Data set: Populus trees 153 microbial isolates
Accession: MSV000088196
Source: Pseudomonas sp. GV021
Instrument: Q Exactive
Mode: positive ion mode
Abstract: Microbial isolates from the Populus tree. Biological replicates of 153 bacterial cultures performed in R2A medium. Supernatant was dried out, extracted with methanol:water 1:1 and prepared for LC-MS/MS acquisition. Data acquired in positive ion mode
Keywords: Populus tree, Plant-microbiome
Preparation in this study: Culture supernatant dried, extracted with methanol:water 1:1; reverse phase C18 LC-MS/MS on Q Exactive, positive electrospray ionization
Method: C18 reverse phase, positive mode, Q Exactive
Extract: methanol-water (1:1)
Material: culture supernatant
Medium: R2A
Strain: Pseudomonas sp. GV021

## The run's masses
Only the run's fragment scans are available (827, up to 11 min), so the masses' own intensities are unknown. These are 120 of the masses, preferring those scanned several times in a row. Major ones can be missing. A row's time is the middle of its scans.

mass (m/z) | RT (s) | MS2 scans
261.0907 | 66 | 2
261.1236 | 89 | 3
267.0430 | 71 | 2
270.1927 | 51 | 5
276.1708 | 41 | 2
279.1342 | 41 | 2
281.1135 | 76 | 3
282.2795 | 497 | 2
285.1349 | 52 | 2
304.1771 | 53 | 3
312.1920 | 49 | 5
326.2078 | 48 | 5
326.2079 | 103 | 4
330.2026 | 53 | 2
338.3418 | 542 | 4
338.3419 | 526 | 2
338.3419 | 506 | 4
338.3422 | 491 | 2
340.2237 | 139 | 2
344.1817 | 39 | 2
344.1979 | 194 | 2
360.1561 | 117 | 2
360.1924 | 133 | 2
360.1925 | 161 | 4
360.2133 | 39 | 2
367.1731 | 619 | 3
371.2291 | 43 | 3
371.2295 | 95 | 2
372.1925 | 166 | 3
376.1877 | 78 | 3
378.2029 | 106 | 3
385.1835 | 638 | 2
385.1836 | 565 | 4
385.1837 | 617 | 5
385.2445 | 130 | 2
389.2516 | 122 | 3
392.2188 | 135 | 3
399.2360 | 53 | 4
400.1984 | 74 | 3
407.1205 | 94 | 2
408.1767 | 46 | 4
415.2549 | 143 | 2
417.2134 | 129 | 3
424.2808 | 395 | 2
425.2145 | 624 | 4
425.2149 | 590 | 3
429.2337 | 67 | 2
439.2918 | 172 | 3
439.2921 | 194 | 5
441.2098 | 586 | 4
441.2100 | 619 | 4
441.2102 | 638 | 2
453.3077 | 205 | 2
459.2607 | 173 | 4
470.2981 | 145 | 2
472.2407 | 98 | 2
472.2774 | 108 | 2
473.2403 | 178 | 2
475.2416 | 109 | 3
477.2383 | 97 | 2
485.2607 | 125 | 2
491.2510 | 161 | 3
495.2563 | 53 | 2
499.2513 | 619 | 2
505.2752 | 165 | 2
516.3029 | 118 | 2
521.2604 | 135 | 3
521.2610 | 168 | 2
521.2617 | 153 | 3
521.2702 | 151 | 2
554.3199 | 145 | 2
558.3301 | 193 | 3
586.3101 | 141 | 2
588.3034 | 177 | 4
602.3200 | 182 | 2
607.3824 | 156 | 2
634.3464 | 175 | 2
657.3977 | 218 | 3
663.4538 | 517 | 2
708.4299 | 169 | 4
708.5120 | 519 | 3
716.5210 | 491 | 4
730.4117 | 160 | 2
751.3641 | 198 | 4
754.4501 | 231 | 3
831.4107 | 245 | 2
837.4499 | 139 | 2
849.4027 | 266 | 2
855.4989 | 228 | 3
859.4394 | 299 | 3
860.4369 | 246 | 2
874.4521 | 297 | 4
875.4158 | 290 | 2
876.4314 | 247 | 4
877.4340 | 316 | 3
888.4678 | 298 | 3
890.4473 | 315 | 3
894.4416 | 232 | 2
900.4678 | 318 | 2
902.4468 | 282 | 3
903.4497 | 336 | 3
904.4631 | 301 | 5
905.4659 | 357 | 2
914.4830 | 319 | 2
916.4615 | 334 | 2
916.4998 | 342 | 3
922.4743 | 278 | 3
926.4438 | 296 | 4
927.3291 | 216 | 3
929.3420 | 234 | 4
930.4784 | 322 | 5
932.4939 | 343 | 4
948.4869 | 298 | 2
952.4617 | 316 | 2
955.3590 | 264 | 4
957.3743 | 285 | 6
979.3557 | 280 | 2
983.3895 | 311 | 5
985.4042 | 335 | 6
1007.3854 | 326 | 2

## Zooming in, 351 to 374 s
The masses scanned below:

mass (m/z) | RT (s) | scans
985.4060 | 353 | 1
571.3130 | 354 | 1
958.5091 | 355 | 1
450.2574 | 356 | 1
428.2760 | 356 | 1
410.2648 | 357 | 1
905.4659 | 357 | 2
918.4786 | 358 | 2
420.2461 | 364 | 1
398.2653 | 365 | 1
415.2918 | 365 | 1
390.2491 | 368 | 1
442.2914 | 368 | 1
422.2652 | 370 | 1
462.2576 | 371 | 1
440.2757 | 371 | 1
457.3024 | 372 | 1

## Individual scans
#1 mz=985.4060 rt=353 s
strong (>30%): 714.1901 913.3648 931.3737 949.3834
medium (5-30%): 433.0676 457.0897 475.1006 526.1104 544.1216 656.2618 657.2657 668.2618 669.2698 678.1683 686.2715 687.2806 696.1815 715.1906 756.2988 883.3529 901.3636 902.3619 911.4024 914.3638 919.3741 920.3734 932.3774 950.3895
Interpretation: Neutral losses: 2 H2O to 949.3834, 3 H2O to 931.3737.

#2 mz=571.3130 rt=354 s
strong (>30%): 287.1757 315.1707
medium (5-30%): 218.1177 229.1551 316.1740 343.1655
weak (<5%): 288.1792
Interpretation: Formula candidates: C30H43N4O7+, score 0.21.

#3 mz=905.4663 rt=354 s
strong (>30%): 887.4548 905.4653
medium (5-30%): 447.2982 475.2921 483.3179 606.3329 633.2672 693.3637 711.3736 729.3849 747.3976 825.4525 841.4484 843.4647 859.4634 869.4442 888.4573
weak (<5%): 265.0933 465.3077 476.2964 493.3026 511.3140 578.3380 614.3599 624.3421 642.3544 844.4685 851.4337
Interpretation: Neutral losses: H2O to 887.4548, 2 H2O to 869.4442, CH2O2 to 859.4634, CH2O2 + H2O to 841.4484.

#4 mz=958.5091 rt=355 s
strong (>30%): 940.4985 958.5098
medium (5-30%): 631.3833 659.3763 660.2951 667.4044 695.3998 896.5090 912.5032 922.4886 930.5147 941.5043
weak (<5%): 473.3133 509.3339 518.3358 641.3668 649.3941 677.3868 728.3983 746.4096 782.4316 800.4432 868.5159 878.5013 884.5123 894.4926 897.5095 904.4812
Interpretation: Neutral losses: H2O to 940.4985, CO to 930.5147, 2 H2O to 922.4886, CH2O2 to 912.5032.

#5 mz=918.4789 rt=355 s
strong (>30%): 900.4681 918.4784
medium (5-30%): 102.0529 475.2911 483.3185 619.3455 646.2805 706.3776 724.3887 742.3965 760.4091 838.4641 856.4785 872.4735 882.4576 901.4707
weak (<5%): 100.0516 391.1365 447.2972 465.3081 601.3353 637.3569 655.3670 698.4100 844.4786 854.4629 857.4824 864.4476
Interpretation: Ion formula probably C55H68NO11+. Confidence 0.59.
Fragment ions:
918.4784: C55H68NO11+ precursor
900.4681: C55H66NO10+ (loss of H2O)
882.4576: C55H64NO9+ (loss of 2 H2O)
872.4735: C54H66NO9+ (loss of CH2O2)
864.4476: C55H62NO8+ (loss of 3 H2O)
856.4785: C54H66NO8+ (loss of CH2O3)
854.4629: C54H64NO8+ (loss of CH2O2 + H2O)
844.4786: C53H66NO8+ (loss of C2H2O3)
760.4091: C44H58NO10+
742.3965: C44H56NO9+
646.2805: C40H40NO7+
637.3569: C34H53O11+
619.3455: C44H45NO2+•
483.3185: C23H47O10+
475.2911: C24H43O9+
447.2972: C23H43O8+

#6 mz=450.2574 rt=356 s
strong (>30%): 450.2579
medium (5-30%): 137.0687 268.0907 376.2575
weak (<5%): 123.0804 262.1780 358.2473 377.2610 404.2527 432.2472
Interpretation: Formula candidates: C21H37N3NaO6+, score 0.31. Neutral losses: H2O to 432.2472, C2H2O3 to 376.2575.

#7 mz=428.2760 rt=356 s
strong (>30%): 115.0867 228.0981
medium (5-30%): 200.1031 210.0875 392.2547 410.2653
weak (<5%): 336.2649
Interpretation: Level 4: C21H37N3O6 | [M+H]+.
Fragment ions:
410.2653: C21H36N3O5+ (loss of H2O)
392.2547: C21H34N3O4+ (loss of 2 H2O)
336.2649: C19H34N3O2+ (loss of C2H4O4)
228.0981: C9H14N3O4+
210.0875: C9H12N3O3+
200.1031: C8H14N3O3+
115.0867: C5H11N2O+

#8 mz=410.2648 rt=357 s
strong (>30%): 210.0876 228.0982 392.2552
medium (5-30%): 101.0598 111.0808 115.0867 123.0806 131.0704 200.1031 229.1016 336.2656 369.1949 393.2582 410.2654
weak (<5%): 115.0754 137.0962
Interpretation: Appears at about the same time as scan 7, and together they fit one molecule, C21H37N3O6, as [M+H]+ there and [M+H-H2O]+ here. The ion is then C21H36N3O5+.
Fragment ions:
410.2654: C21H36N3O5+ precursor
392.2552: C21H34N3O4+ (loss of H2O)
336.2656: C19H34N3O2+ (loss of C2H2O3)
228.0982: C9H14N3O4+
210.0876: C9H12N3O3+
200.1031: C8H14N3O3+
137.0962: C9H13O+
131.0704: C6H11O3+
123.0806: C8H11O+
115.0867: C5H11N2O+
115.0754: C6H11O2+
111.0808: C7H11O+
101.0598: C5H9O2+

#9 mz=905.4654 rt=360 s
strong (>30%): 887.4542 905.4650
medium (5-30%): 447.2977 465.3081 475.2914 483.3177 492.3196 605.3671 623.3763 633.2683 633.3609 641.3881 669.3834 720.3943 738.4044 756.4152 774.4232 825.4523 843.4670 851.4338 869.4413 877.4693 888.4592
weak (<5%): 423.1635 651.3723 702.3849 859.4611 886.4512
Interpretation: Neutral losses: H2O to 887.4542, CO to 877.4693, 3 H2O to 851.4338.

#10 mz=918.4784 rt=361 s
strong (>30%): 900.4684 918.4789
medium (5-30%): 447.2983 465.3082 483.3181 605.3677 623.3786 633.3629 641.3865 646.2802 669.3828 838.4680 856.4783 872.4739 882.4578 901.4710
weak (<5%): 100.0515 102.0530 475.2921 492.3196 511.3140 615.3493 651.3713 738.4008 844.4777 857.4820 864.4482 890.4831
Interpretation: Neutral losses: H2O to 900.4684, 2 H2O to 882.4578.

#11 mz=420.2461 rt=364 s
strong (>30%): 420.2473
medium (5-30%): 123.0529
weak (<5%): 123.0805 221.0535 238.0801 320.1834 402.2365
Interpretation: Composition C20H35N3NaO5+; not identified further. This ion alone may not settle the call. Confidence 0.96.
Fragment ions:
420.2473: C20H35N3NaO5+ precursor
402.2365: C20H33N3NaO4+ (loss of H2O)
320.1834: C16H27NNaO4+
238.0801: C8H13N3NaO4+
221.0535: C8H10N2NaO4+
123.0805: C8H11O+
123.0529: C4H8N2NaO+

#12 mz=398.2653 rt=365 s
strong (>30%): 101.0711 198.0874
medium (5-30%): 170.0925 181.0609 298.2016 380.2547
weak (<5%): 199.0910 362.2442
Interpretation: Composition C20H36N3O5+; not identified further. Confidence 0.99. Class: Carboxylic acids and derivatives.
Fragment ions:
380.2547: C20H34N3O4+ (loss of H2O)
362.2442: C20H32N3O3+ (loss of 2 H2O)
298.2016: C16H28NO4+
198.0874: C8H12N3O3+
181.0609: C8H9N2O3+
170.0925: C7H12N3O2+
101.0711: C4H9N2O+

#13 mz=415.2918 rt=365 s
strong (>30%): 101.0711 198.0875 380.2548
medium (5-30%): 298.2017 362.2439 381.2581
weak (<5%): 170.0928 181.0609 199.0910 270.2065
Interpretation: Composition C20H39N4O5+; not identified further. This ion alone may not settle the call. Confidence 0.94.
Fragment ions:
380.2548: C20H34N3O4+ (loss of H2O + NH3)
362.2439: C20H32N3O3+ (loss of 2 H2O + NH3)
298.2017: C16H28NO4+
270.2065: C15H28NO3+
198.0875: C8H12N3O3+
181.0609: C8H9N2O3+
170.0928: C7H12N3O2+
101.0711: C4H9N2O+

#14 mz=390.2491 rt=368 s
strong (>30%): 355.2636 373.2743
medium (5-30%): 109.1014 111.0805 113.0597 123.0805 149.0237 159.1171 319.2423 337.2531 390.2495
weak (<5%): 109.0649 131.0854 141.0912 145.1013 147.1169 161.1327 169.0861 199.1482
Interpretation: Ion formula probably C19H36NO7+. This scan alone may not settle the call. Much of the strong signal is not assigned to this ion.

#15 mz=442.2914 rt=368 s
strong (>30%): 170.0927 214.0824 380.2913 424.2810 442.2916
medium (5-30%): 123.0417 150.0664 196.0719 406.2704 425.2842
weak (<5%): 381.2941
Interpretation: Ion C22H40N3O6+, likely [M+H]+ of C22H39N3O6; structure open. Confidence 0.80.
Fragment ions:
442.2916: C22H40N3O6+ precursor
424.2810: C22H38N3O5+ (loss of H2O)
406.2704: C22H36N3O4+ (loss of 2 H2O)
380.2913: C21H38N3O3+ (loss of CH2O3)
214.0824: C8H12N3O4+
196.0719: C8H10N3O3+
170.0927: C7H12N3O2+
150.0664: C7H8N3O+

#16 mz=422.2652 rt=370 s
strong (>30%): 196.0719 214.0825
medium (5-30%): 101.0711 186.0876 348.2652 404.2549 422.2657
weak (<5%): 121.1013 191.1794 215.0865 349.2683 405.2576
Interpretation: Composition C22H36N3O5+; not identified further. This ion alone may not settle the call. Confidence 0.95.
Fragment ions:
422.2657: C22H36N3O5+ precursor
404.2549: C22H34N3O4+ (loss of H2O)
348.2652: C20H34N3O2+ (loss of C2H2O3)
214.0825: C8H12N3O4+
196.0719: C8H10N3O3+
191.1794: C14H23+
186.0876: C7H12N3O3+
121.1013: C9H13+
101.0711: C4H9N2O+

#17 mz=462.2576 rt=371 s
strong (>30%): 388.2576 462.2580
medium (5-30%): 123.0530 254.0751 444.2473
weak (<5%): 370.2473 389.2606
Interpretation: Ion C22H37N3NaO6+, likely [M+Na]+ of C22H37N3O6; structure open. Confidence 0.98.
Fragment ions:
462.2580: C22H37N3NaO6+ precursor
444.2473: C22H35N3NaO5+ (loss of H2O)
388.2576: C20H35N3NaO3+ (loss of C2H2O3)
370.2473: C20H33N3NaO2+ (loss of C2H4O4)
254.0751: C8H13N3NaO5+
123.0530: C4H8N2NaO+

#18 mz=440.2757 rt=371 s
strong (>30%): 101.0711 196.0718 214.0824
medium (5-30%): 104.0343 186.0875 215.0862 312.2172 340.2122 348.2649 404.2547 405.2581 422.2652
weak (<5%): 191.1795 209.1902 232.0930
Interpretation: Comes out with scan 17, and together they fit one molecule, C22H37N3O6, as [M+Na]+ there and [M+H]+ here. So this ion is probably C22H38N3O6+.
Fragment ions:
422.2652: C22H36N3O5+ (loss of H2O)
404.2547: C22H34N3O4+ (loss of 2 H2O)
348.2649: C20H34N3O2+ (loss of C2H4O4)
340.2122: C18H30NO5+
312.2172: C17H30NO4+
232.0930: C8H14N3O5+
214.0824: C8H12N3O4+
209.1902: C14H25O+
196.0718: C8H10N3O3+
191.1795: C14H23+
186.0875: C7H12N3O3+
104.0343: C3H6NO3+
101.0711: C4H9N2O+

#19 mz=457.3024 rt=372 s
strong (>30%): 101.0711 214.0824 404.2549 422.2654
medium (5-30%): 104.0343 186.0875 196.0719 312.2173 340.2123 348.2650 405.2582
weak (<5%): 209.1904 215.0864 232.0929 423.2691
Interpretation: Comes out with scan 17, and the two masses fit one molecule, C22H37N3O6, as [M+Na]+ there and [M+NH4]+ here. That would make the ion C22H41N4O6+.
Fragment ions:
422.2654: C22H36N3O5+ (loss of H2O + NH3)
404.2549: C22H34N3O4+ (loss of 2 H2O + NH3)
348.2650: C20H34N3O2+
340.2123: C18H30NO5+
312.2173: C17H30NO4+
232.0929: C8H14N3O5+
214.0824: C8H12N3O4+
209.1904: C14H25O+
196.0719: C8H10N3O3+
186.0875: C7H12N3O3+
104.0343: C3H6NO3+
101.0711: C4H9N2O+

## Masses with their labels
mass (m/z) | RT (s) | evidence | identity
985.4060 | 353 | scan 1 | unknown
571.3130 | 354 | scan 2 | unknown
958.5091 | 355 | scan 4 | unknown
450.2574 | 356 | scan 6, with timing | probably [M+Na]+ of the molecule that gives 428.2760 (C21H37N3O6)
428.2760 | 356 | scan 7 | probably C21H37N3O6 [M+H]+
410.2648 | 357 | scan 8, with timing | probably [M+H-H2O]+ of the molecule that gives 428.2760 (C21H37N3O6)
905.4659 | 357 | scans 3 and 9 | unknown
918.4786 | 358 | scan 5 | tentatively C55H68NO11+
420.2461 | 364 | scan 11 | probably C20H35N3NaO5+
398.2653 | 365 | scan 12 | C20H36N3O5+
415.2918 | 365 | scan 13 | probably C20H39N4O5+
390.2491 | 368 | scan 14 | tentatively C19H36NO7+ (the spectrum may be mixed)
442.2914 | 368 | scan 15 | probably C22H39N3O6 [M+H]+
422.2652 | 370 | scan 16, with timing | probably [M+H-H2O]+ of the molecule that gives 457.3024 (C22H37N3O6)
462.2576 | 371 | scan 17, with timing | probably [M+Na]+ of the molecule that gives 457.3024 (C22H37N3O6)
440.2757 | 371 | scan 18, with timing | probably [M+H]+ of the molecule that gives 457.3024 (C22H37N3O6)
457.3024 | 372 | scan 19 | probably C22H37N3O6 [M+NH4]+

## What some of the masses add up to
- At 356 s, 3 masses probably come from one molecule, C21H37N3O6: 428.2760 [M+H]+, 450.2574 [M+Na]+ and 410.2648 [M+H-H2O]+.
- At 372 s, 4 masses probably come from one molecule, C22H37N3O6: 457.3024 [M+NH4]+, 440.2757 [M+H]+, 462.2576 [M+Na]+ and 422.2652 [M+H-H2O]+.